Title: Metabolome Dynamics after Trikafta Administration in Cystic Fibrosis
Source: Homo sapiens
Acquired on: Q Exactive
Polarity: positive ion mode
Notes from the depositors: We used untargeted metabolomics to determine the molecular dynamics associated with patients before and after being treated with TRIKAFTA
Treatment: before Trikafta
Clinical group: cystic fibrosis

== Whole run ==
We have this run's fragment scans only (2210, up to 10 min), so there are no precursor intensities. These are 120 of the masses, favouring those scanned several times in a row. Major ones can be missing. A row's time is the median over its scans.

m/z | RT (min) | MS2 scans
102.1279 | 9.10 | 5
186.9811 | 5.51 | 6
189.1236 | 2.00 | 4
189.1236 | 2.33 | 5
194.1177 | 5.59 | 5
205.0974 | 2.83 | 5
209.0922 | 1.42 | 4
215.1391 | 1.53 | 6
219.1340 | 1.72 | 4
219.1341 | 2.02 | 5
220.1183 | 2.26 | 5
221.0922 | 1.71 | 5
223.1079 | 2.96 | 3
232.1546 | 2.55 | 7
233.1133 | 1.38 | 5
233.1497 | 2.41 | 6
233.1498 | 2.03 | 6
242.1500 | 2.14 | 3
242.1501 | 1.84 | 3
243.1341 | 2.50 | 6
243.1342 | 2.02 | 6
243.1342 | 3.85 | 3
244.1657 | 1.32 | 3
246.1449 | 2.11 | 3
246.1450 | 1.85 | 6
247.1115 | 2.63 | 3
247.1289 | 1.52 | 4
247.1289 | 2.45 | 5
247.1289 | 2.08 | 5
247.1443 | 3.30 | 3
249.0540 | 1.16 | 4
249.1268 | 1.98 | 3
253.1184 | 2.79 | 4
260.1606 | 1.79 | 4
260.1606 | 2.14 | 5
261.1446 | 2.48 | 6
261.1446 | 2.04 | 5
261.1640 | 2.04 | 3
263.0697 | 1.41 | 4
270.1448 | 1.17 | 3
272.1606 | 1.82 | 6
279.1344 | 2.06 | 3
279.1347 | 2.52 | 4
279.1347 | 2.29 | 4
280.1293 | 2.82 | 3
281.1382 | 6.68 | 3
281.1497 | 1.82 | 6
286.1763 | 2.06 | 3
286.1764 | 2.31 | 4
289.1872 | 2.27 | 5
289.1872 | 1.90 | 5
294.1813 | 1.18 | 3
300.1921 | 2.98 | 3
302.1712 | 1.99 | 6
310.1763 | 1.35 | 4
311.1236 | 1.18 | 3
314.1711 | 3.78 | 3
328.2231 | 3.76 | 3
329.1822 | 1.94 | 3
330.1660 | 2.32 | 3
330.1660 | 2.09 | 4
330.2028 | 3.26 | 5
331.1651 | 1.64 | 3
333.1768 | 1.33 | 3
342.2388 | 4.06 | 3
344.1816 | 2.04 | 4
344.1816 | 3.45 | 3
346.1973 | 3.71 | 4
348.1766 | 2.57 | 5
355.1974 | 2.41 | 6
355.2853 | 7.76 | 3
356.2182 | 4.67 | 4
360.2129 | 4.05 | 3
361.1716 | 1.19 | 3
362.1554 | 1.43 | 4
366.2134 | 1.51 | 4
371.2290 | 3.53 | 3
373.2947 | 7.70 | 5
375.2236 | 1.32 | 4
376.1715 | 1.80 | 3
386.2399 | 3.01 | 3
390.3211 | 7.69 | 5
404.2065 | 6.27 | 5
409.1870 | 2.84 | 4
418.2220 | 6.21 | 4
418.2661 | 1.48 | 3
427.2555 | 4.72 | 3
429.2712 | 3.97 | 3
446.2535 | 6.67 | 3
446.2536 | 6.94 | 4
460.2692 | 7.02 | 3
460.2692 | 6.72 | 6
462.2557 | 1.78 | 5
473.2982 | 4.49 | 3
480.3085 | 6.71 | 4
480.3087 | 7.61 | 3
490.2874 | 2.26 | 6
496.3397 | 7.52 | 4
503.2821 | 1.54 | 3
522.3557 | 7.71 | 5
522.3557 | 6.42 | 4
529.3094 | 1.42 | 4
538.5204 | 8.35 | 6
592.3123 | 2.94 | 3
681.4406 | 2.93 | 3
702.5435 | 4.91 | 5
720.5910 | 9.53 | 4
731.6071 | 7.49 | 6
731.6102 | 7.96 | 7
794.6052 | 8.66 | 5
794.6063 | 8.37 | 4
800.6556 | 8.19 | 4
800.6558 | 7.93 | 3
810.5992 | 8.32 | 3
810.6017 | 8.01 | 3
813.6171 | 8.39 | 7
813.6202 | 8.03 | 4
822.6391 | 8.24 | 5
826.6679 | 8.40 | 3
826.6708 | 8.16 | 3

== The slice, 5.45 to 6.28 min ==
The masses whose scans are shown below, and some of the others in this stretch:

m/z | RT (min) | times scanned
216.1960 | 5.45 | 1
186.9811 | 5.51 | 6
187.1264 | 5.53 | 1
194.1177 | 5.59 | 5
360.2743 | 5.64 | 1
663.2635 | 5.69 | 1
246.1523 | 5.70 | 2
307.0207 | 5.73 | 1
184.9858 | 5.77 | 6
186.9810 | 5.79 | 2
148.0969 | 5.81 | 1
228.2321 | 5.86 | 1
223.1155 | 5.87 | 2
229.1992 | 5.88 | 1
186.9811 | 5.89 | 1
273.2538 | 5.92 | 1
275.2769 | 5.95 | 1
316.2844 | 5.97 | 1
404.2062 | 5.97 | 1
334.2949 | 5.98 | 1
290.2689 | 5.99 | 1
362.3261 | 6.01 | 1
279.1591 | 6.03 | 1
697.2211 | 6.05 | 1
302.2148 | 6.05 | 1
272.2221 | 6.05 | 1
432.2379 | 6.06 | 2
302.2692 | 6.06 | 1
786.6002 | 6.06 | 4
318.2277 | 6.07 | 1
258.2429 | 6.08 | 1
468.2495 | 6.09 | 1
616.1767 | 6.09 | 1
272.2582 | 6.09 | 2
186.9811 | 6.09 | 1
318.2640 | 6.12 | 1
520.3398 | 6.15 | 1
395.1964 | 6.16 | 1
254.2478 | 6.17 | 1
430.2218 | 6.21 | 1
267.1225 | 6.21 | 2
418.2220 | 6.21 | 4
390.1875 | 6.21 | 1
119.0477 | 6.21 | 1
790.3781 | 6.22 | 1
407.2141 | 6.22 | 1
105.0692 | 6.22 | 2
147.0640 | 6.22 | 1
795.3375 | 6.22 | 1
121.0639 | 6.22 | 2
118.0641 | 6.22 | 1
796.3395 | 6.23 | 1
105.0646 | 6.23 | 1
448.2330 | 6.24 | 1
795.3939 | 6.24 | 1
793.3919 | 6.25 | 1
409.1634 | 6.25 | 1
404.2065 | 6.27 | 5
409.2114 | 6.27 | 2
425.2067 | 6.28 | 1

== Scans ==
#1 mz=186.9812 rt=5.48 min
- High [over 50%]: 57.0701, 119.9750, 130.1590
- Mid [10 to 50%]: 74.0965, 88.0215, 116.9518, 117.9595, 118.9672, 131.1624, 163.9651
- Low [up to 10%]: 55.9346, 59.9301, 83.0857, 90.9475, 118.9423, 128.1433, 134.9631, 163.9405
Reads as inorganic or metal-containing ion. This scan alone may not settle the call. Estimated probability 0.78.

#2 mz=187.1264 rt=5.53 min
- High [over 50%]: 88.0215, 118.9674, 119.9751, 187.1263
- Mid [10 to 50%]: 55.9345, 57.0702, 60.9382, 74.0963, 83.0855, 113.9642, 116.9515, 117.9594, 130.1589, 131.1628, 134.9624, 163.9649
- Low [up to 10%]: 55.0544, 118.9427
Composition C9H19N2S+; not identified further. This scan alone may not settle the call.

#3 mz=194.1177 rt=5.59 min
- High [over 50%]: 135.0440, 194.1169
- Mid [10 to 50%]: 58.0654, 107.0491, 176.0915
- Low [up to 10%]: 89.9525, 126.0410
[M]+ of C11H16NO2; best candidate, uncertain: (4-carboxyphenyl)methyl-trimethylazanium, C[N+](C)(C)Cc1ccc(C(=O)O)cc1. Estimated probability 0.57.
Structure candidates for C11H16NO2 [M]+, most likely first:
  (4-carboxyphenyl)methyl-trimethylazanium, C[N+](C)(C)Cc1ccc(C(=O)O)cc1: 0.57
  (3-carboxyphenyl)methyl-trimethylazanium, C[N+](C)(C)Cc1cccc(C(=O)O)c1: 0.06
  not listed: 0.37
Annotated peaks:
  194.1169: precursor
  135.0440: C8H7O2+ (loss of C3H9N)
  107.0491: C7H7O+ (loss of C4H9NO)
  58.0654: C3H8N+

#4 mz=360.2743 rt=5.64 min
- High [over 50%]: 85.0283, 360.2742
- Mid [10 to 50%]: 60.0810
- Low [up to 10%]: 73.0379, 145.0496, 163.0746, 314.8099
acylcarnitine; CAR 12:0;O; C19H37NO5; [M+H]+.
Annotated peaks:
  360.2742: precursor
  163.0746: C10H11O2+
  145.0496: C6H9O4+
  85.0283: C4H5O2+
  60.0810: C3H10N+

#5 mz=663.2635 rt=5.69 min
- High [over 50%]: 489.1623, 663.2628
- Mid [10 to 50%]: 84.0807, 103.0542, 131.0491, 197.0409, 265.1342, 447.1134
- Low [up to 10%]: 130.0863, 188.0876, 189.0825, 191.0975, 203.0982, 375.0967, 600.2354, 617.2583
Fragments with one fitting formula: 103.0542 C8H7+, 84.0807 C5H10N+. Commonly read as 84.0807 (lysine or pipecolate immonium), though other structures fit.

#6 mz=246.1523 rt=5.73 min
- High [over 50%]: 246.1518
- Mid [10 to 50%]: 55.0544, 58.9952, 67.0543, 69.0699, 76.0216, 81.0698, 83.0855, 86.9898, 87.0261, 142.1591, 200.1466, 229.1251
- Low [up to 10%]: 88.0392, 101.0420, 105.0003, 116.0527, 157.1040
Likely 2-octyl-1,3-thiazolidine-4-carboxylic acid, CCCCCCCCC1NC(C(=O)O)CS1 (C12H23NO2S, [M+H]+). Estimated probability 0.70. Likely class: Carboxylic acids and derivatives.
Structure candidates for C12H23NO2S [M+H]+, most likely first:
  2-octyl-1,3-thiazolidine-4-carboxylic acid, CCCCCCCCC1NC(C(=O)O)CS1: 0.70
  not listed: 0.30
Annotated peaks:
  246.1518: precursor
  229.1251: C12H21O2S+ (loss of NH3)
  200.1466: C11H22NS+ (loss of CH2O2)
  157.1040: C9H17S+ (loss of C3H7NO2)
  142.1591: C9H20N+
  116.0527: C5H10NS+
  105.0003: C3H5O2S+
  101.0420: C5H9S+
  88.0392: C3H6NO2+
  87.0261: C4H7S+
  86.9898: C3H3OS+
  83.0855: C6H11+
  81.0698: C6H9+
  76.0216: C2H6NS+
  69.0699: C5H9+
  67.0543: C5H7+
  58.9952: C2H3S+
  55.0544: C4H7+

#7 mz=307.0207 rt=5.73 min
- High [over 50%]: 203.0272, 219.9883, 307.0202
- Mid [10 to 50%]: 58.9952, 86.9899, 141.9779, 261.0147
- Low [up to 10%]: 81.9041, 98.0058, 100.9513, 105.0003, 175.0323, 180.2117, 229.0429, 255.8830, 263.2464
[M+H]+ of C13H10N2O3S2; best candidate, uncertain: O=C(O)C1CSC(c2csc(-c3ccccc3O)n2)=N1. Estimated probability 0.52. Likely class: Carboxylic acids and derivatives.
Structure candidates for C13H10N2O3S2 [M+H]+, most likely first:
  O=C(O)C1CSC(c2csc(-c3ccccc3O)n2)=N1: 0.52
  C=COc1ccc2nc(C3=NC(C(=O)O)CS3)sc2c1: 0.06
  O=C(O)C1CSC(C=Cc2nc3ccc(O)cc3s2)=N1: 0.03
  not listed: 0.39
Annotated peaks:
  307.0202: precursor
  261.0147: C12H9N2OS2+ (loss of CH2O2)
  229.0429: C12H9N2OS+ (loss of CH2O2S)
  219.9883: C10H6NOS2+ (loss of C3H5NO2)
  203.0272: C10H7N2OS+
  175.0323: C9H7N2S+
  141.9779: C5H4NS2+
  105.0003: C3H5O2S+
  100.9513: C3HS2+
  98.0058: C4H4NS+
  86.9899: C3H3OS+
  58.9952: C2H3S+

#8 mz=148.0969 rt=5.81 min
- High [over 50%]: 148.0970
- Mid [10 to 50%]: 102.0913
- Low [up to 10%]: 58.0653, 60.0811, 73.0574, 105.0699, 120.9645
Composition C6H14NO3+; not identified further. Estimated probability 0.99.
Annotated peaks:
  148.0970: precursor
  102.0913: C5H12NO+ (loss of CH2O2)
  60.0811: C3H10N+ (loss of C3H4O3)
  58.0653: C3H8N+ (loss of C3H6O3)

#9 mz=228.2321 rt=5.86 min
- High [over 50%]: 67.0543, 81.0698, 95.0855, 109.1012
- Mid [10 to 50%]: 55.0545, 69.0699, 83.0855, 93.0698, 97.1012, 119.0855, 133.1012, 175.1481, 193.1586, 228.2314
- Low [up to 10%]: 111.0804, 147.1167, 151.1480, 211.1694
Composition C14H30NO+; not identified further. Estimated probability 0.97.
Annotated peaks:
  228.2314: precursor
  151.1480: C11H19+
  111.0804: C7H11O+
  109.1012: C8H13+
  97.1012: C7H13+
  95.0855: C7H11+
  93.0698: C7H9+
  83.0855: C6H11+
  81.0698: C6H9+
  69.0699: C5H9+
  67.0543: C5H7+
  55.0545: C4H7+

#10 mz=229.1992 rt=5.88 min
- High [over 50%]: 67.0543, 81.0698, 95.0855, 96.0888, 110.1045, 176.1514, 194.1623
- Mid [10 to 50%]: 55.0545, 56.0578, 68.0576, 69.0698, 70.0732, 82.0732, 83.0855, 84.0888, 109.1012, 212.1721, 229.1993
Losses from the precursor: NH3 to 212.1721, H2O + NH3 to 194.1623. Fragments with one fitting formula: 83.0855 C6H11+, 69.0698 C5H9+, 55.0545 C4H7+.

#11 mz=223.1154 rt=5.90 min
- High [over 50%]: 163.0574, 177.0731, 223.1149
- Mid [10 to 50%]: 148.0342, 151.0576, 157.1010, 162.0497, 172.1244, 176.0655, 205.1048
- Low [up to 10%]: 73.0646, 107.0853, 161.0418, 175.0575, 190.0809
Ion C13H19OS+, likely [M+H]+ of C13H18OS; structure open. Estimated probability 0.92. Likely class: Thiophenols.
Annotated peaks:
  223.1149: precursor
  205.1048: C13H17S+ (loss of H2O)
  177.0731: C11H13S+ (loss of C2H6O)
  176.0655: C11H12S+•
  175.0575: C11H11S+
  172.1244: C13H16+•
  163.0574: C10H11S+ (loss of C3H8O)
  162.0497: C10H10S+•
  161.0418: C10H9S+
  157.1010: C12H13+
  151.0576: C9H11S+ (loss of C4H8O)
  148.0342: C9H8S+•
  73.0646: C4H9O+

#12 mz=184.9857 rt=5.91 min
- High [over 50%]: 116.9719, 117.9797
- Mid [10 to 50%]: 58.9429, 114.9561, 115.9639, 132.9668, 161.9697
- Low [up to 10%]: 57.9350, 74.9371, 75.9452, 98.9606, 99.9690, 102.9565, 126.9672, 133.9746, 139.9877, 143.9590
Reads as inorganic or metal-containing ion. Estimated probability 0.80.

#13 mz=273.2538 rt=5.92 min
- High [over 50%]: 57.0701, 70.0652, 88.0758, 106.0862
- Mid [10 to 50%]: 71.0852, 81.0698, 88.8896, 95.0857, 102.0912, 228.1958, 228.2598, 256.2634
Ion C15H33N2O2+, likely [M+NH4]+ of C15H29NO2; structure open. Estimated probability 0.72.
Annotated peaks:
  228.1958: C13H26NO2+ (loss of C2H7N)
  106.0862: C4H12NO2+
  102.0912: C5H12NO+
  95.0857: C7H11+
  88.0758: C4H10NO+
  81.0698: C6H9+
  71.0852: C5H11+
  70.0652: C4H8N+
  57.0701: C4H9+

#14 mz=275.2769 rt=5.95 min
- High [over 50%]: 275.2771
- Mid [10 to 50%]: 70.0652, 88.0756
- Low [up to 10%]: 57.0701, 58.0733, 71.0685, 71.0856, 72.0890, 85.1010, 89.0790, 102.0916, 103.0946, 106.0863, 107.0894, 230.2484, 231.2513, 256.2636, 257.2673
Losses from the precursor: H2O to 257.2673. Fragments with one fitting formula: 71.0856 C5H11+, 70.0652 C4H8N+, 57.0701 C4H9+. Commonly read as 70.0652 (proline immonium), though other structures fit.

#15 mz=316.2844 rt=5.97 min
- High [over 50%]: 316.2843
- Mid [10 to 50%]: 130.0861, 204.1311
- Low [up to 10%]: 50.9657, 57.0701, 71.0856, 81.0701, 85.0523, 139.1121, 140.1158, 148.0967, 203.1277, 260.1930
Composition C18H38NO3+; not identified further. Estimated probability 0.97.
Annotated peaks:
  316.2843: precursor
  148.0967: C6H14NO3+
  139.1121: C9H15O+
  130.0861: C6H12NO2+
  81.0701: C6H9+
  71.0856: C5H11+
  57.0701: C4H9+

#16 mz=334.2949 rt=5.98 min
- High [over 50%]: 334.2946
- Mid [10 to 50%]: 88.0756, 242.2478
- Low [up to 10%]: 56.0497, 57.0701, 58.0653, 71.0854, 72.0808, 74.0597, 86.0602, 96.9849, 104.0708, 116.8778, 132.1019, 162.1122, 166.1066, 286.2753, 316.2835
Ion C18H40NO4+, likely [M+H]+ of C18H39NO4; structure open. Estimated probability 0.92. Likely class: Organonitrogen compounds.
Structure candidates for C18H39NO4 [M+H]+, most likely first:
  CCCCCCCCCCCC[N+]([O-])(CCO)CCOCCO (in silico): 0.12
  3-[2,3-dihydroxypropyl(dodecyl)amino]propane-1,2-diol, CCCCCCCCCCCCN(CC(O)CO)CC(O)CO: 0.11
  not listed: 0.77
Annotated peaks:
  334.2946: precursor
  316.2835: C18H38NO3+ (loss of H2O)
  286.2753: C17H36NO2+ (loss of CH4O2)
  242.2478: C15H32NO+ (loss of C3H8O3)
  166.1066: C6H16NO4+
  162.1122: C7H16NO3+
  132.1019: C6H14NO2+
  104.0708: C4H10NO2+
  88.0756: C4H10NO+
  86.0602: C4H8NO+
  74.0597: C3H8NO+
  72.0808: C4H10N+
  71.0854: C5H11+
  58.0653: C3H8N+
  57.0701: C4H9+
  56.0497: C3H6N+

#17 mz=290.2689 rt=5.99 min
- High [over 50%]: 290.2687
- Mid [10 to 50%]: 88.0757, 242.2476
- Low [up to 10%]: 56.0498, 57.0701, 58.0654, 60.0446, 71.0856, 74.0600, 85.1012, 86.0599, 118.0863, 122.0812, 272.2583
Composition C16H36NO3+; not identified further. Estimated probability 0.99. Likely class: Organonitrogen compounds.
Annotated peaks:
  290.2687: precursor
  272.2583: C16H34NO2+ (loss of H2O)
  242.2476: C15H32NO+ (loss of CH4O2)
  122.0812: C4H12NO3+
  118.0863: C5H12NO2+
  88.0757: C4H10NO+
  86.0599: C4H8NO+
  74.0600: C3H8NO+
  71.0856: C5H11+
  58.0654: C3H8N+
  57.0701: C4H9+
  56.0498: C3H6N+

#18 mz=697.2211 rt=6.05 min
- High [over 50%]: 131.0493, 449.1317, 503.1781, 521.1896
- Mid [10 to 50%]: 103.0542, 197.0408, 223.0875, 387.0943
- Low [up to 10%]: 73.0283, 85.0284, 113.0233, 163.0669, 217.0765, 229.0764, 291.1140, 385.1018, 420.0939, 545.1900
Ion C32H36F3N2O12+, likely [M+H]+ of C32H35F3N2O12; structure open. Estimated probability 0.93.
Structure candidates for C32H35F3N2O12 [M+H]+, most likely first:
  CC(C)(CO)c1cc2cc(NC(=O)C3(c4ccc5c(c4)OC(F)(F)O5)CC3)c(F)cc2n1CC(O)COC1OC(C(=O)O)C(O)C(O)C1O (in silico): 0.07
  CC(C)(COC1OC(C(=O)O)C(O)C(O)C1O)c1cc2cc(NC(=O)C3(c4ccc5c(c4)OC(F)(F)O5)CC3)c(F)cc2n1CC(O)CO (in silico): 0.07
  not listed: 0.86
Annotated peaks:
  521.1896: C26H28F3N2O6+
  449.1317: C22H20F3N2O5+
  113.0233: C5H5O3+
  103.0542: C8H7+
  85.0284: C4H5O2+
  73.0283: C3H5O2+

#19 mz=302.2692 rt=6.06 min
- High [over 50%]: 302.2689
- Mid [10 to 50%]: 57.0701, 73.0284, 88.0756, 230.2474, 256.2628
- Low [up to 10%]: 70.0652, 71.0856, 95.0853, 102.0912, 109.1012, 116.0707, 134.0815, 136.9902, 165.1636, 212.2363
Ion C17H36NO3+, likely [M+H]+ of C17H35NO3; structure open. Estimated probability 0.76.
Annotated peaks:
  302.2689: precursor
  256.2628: C16H34NO+ (loss of CH2O2)
  230.2474: C14H32NO+ (loss of C3H4O2)
  212.2363: C14H30N+ (loss of C3H6O3)
  165.1636: C12H21+
  134.0815: C5H12NO3+
  116.0707: C5H10NO2+
  109.1012: C8H13+
  102.0912: C5H12NO+
  95.0853: C7H11+
  88.0756: C4H10NO+
  73.0284: C3H5O2+
  71.0856: C5H11+
  70.0652: C4H8N+
  57.0701: C4H9+

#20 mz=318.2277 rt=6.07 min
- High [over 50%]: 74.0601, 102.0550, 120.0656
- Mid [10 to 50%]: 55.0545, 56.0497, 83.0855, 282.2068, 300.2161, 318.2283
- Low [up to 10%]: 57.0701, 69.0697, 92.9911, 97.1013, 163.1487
Ion C16H32NO5+, likely [M+H]+ of C16H31NO5; structure open. Estimated probability 0.98.
Annotated peaks:
  318.2283: precursor
  300.2161: C16H30NO4+ (loss of H2O)
  282.2068: C16H28NO3+ (loss of 2 H2O)
  163.1487: C12H19+
  120.0656: C4H10NO3+
  102.0550: C4H8NO2+
  97.1013: C7H13+
  83.0855: C6H11+
  74.0601: C3H8NO+
  69.0697: C5H9+
  57.0701: C4H9+
  56.0497: C3H6N+
  55.0545: C4H7+

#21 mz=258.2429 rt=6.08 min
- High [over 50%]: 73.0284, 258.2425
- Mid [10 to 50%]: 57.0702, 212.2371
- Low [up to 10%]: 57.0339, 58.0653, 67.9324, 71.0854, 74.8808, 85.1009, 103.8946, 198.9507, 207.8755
Ion C15H32NO2+, likely [M+H]+ of C15H31NO2; structure open. Estimated probability 0.84.
Annotated peaks:
  258.2425: precursor
  212.2371: C14H30N+ (loss of CH2O2)
  85.1009: C6H13+
  73.0284: C3H5O2+
  71.0854: C5H11+
  58.0653: C3H8N+
  57.0702: C4H9+
  57.0339: C3H5O+

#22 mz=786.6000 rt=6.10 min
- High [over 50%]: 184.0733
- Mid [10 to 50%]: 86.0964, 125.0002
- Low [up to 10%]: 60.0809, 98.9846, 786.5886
Level 3: PC 36:2 | C44H84NO8P | [M+H]+.
Annotated peaks:
  184.0733: C5H15NO4P+
  125.0002: C2H6O4P+
  86.0964: C5H12N+
  60.0809: C3H10N+

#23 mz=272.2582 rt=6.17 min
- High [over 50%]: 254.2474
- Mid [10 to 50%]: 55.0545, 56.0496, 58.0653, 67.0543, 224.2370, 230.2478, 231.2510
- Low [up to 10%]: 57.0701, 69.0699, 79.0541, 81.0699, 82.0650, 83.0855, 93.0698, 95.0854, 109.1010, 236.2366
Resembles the [M+H]+ spectrum of 1-(hydroxyamino)pentadecan-2-ol (CCCCCCCCCCCCCC(O)CNO, m/z 260.2584); the precursor differs by +C. That gives C16H33NO2 ([M+H]+). The link is tentative.
Annotated peaks:
  254.2474: C16H32NO+ (loss of H2O)
  236.2366: C16H30N+ (loss of 2 H2O)
  224.2370: C15H30N+ (loss of CH4O2)
  109.1010: C8H13+
  95.0854: C7H11+
  93.0698: C7H9+
  83.0855: C6H11+
  82.0650: C5H8N+
  81.0699: C6H9+
  79.0541: C6H7+
  69.0699: C5H9+
  67.0543: C5H7+
  57.0701: C4H9+
  56.0496: C3H6N+
  55.0545: C4H7+

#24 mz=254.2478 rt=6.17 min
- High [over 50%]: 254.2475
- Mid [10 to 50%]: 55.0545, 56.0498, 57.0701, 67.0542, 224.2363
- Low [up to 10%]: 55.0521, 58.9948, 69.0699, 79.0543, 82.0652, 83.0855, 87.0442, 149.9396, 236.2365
Appears at about the same time as scan 23, and together they fit one molecule, C16H33NO2, as [M+H]+ there and [M+H-H2O]+ here. So this ion is probably C16H32NO+.
Annotated peaks:
  254.2475: precursor
  236.2365: C16H30N+ (loss of H2O)
  224.2363: C15H30N+ (loss of CH2O)
  83.0855: C6H11+
  82.0652: C5H8N+
  79.0543: C6H7+
  69.0699: C5H9+
  67.0542: C5H7+
  57.0701: C4H9+
  56.0498: C3H6N+
  55.0545: C4H7+

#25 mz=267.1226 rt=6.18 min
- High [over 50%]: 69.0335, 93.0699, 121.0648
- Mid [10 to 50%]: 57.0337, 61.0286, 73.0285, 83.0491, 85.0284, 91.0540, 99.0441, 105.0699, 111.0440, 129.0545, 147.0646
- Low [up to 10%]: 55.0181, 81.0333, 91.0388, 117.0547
Composition C14H19O5+; not identified further. Estimated probability 1.00.
Structure candidates for C14H20O6 [M+H-H2O]+, most likely first:
  Cc1ccc(C2OC(CO)C(O)C(C(O)CO)O2)cc1: 0.06
  Cc1ccc(C2OCC(O)C(C(O)C(O)CO)O2)cc1: 0.06
  not listed: 0.88
Annotated peaks:
  147.0646: C6H11O4+
  129.0545: C6H9O3+
  121.0648: C8H9O+
  117.0547: C5H9O3+
  111.0440: C6H7O2+
  105.0699: C8H9+
  99.0441: C5H7O2+
  93.0699: C7H9+
  91.0540: C7H7+
  91.0388: C3H7O3+
  85.0284: C4H5O2+
  83.0491: C5H7O+
  81.0333: C5H5O+
  73.0285: C3H5O2+
  69.0335: C4H5O+
  61.0286: C2H5O2+
  57.0337: C3H5O+
  55.0181: C3H3O+

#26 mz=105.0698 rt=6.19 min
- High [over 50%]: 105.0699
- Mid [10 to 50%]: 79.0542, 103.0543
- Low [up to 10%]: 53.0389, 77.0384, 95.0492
Composition C8H9+; not identified further. Estimated probability 1.00.
Annotated peaks:
  105.0699: precursor
  79.0542: C6H7+ (loss of C2H2)
  77.0384: C6H5+ (loss of C2H4)
  53.0389: C4H5+ (loss of C4H4)

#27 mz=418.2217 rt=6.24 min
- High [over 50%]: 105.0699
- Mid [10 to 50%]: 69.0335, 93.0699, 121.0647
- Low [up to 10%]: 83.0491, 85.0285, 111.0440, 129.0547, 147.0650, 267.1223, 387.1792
Formula C22H29N5O2 ([M+Na]+), rings plus double bonds: 11. No structure assigned.
Annotated peaks:
  387.1792: C21H24N4NaO2+ (loss of CH5N)
  267.1223: C13H16N4NaO+
  121.0647: C8H9O+
  105.0699: C8H9+
  93.0699: C7H9+
  69.0335: C4H5O+

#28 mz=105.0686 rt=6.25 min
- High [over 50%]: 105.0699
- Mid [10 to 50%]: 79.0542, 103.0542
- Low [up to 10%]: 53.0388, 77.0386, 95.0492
Composition C8H9+; not identified further. Estimated probability 0.92.
Annotated peaks:
  105.0699: precursor
  79.0542: C6H7+ (loss of C2H2)
  77.0386: C6H5+ (loss of C2H4)
  53.0388: C4H5+ (loss of C4H4)

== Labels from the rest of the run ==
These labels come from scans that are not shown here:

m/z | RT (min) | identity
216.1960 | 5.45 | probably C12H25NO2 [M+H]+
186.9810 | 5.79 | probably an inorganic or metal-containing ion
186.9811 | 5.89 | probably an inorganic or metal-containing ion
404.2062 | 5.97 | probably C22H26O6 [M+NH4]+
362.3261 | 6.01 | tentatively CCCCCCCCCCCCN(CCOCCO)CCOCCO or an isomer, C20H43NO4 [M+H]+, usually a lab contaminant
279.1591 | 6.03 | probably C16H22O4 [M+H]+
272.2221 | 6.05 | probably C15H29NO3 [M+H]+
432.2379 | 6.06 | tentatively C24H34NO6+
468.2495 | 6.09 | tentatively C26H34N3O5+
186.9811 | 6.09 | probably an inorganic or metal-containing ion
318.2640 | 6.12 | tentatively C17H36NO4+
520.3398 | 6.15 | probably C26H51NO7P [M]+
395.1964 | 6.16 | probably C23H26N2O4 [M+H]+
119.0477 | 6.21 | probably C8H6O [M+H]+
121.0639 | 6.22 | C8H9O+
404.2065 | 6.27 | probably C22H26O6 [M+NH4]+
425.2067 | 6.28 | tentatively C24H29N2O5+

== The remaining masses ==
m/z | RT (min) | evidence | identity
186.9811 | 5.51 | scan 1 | probably an inorganic or metal-containing ion
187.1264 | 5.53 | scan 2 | probably C9H19N2S+
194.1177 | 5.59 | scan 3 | tentatively (4-carboxyphenyl)methyl-trimethylazanium, C11H16NO2 [M]+, usually a lab contaminant
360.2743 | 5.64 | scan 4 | CAR 12:0;O, C19H37NO5 [M+H]+
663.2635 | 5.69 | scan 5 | unassigned
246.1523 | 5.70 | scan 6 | likely 2-octyl-1,3-thiazolidine-4-carboxylic acid, C12H23NO2S [M+H]+
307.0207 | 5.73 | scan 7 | tentatively O=C(O)C1CSC(c2csc(-c3ccccc3O)n2)=N1, C13H10N2O3S2 [M+H]+
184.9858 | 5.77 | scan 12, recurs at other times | probably an inorganic or metal-containing ion (perhaps background, or a peak's tail)
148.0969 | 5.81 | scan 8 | C6H14NO3+
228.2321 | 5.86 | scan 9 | C14H30NO+
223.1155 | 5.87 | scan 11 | probably C13H18OS [M+H]+
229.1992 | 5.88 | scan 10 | unassigned
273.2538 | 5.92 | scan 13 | probably C15H29NO2 [M+NH4]+
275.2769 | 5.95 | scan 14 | unassigned
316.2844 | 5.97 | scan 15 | C18H38NO3+
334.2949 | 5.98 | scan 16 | probably C18H39NO4 [M+H]+
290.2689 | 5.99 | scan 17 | C16H36NO3+
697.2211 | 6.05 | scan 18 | probably C32H35F3N2O12 [M+H]+
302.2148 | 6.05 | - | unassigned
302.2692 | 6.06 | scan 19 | probably C17H35NO3 [M+H]+
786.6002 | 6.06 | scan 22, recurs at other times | PC 36:2, C44H84NO8P [M+H]+ (perhaps background, or a peak's tail)
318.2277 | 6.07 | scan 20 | probably C16H31NO5 [M+H]+
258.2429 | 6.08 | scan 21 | probably C15H31NO2 [M+H]+
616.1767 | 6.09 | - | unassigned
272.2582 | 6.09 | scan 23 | probably C16H33NO2 [M+H]+
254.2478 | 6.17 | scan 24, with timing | probably [M+H-H2O]+ of the molecule that gives 272.2582 (C16H33NO2)
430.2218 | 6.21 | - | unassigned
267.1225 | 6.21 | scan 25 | C14H19O5+
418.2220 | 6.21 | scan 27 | probably C22H29N5O2 [M+Na]+
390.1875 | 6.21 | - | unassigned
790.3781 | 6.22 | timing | probably [2M+NH4]+ of the molecule that gives 404.2065 (C22H26O6)
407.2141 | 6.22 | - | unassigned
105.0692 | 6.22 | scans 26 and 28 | C8H9+
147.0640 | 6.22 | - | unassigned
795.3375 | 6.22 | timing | probably [2M+Na]+ of the molecule that gives 404.2065 (C22H26O6)
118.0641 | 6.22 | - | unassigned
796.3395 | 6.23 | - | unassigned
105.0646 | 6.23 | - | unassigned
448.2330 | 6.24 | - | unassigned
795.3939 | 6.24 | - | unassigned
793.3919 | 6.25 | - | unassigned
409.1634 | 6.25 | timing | probably [M+Na]+ of the molecule that gives 404.2065 (C22H26O6)
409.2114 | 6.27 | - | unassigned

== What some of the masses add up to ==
- At 6.09 min, 2 masses probably come from one molecule, C16H33NO2: 272.2582 [M+H]+ and 254.2478 [M+H-H2O]+.
- At 6.27 min, 4 masses probably come from one molecule, C22H26O6: 404.2065 [M+NH4]+, 409.1634 [M+Na]+, 795.3375 [2M+Na]+ and 790.3781 [2M+NH4]+.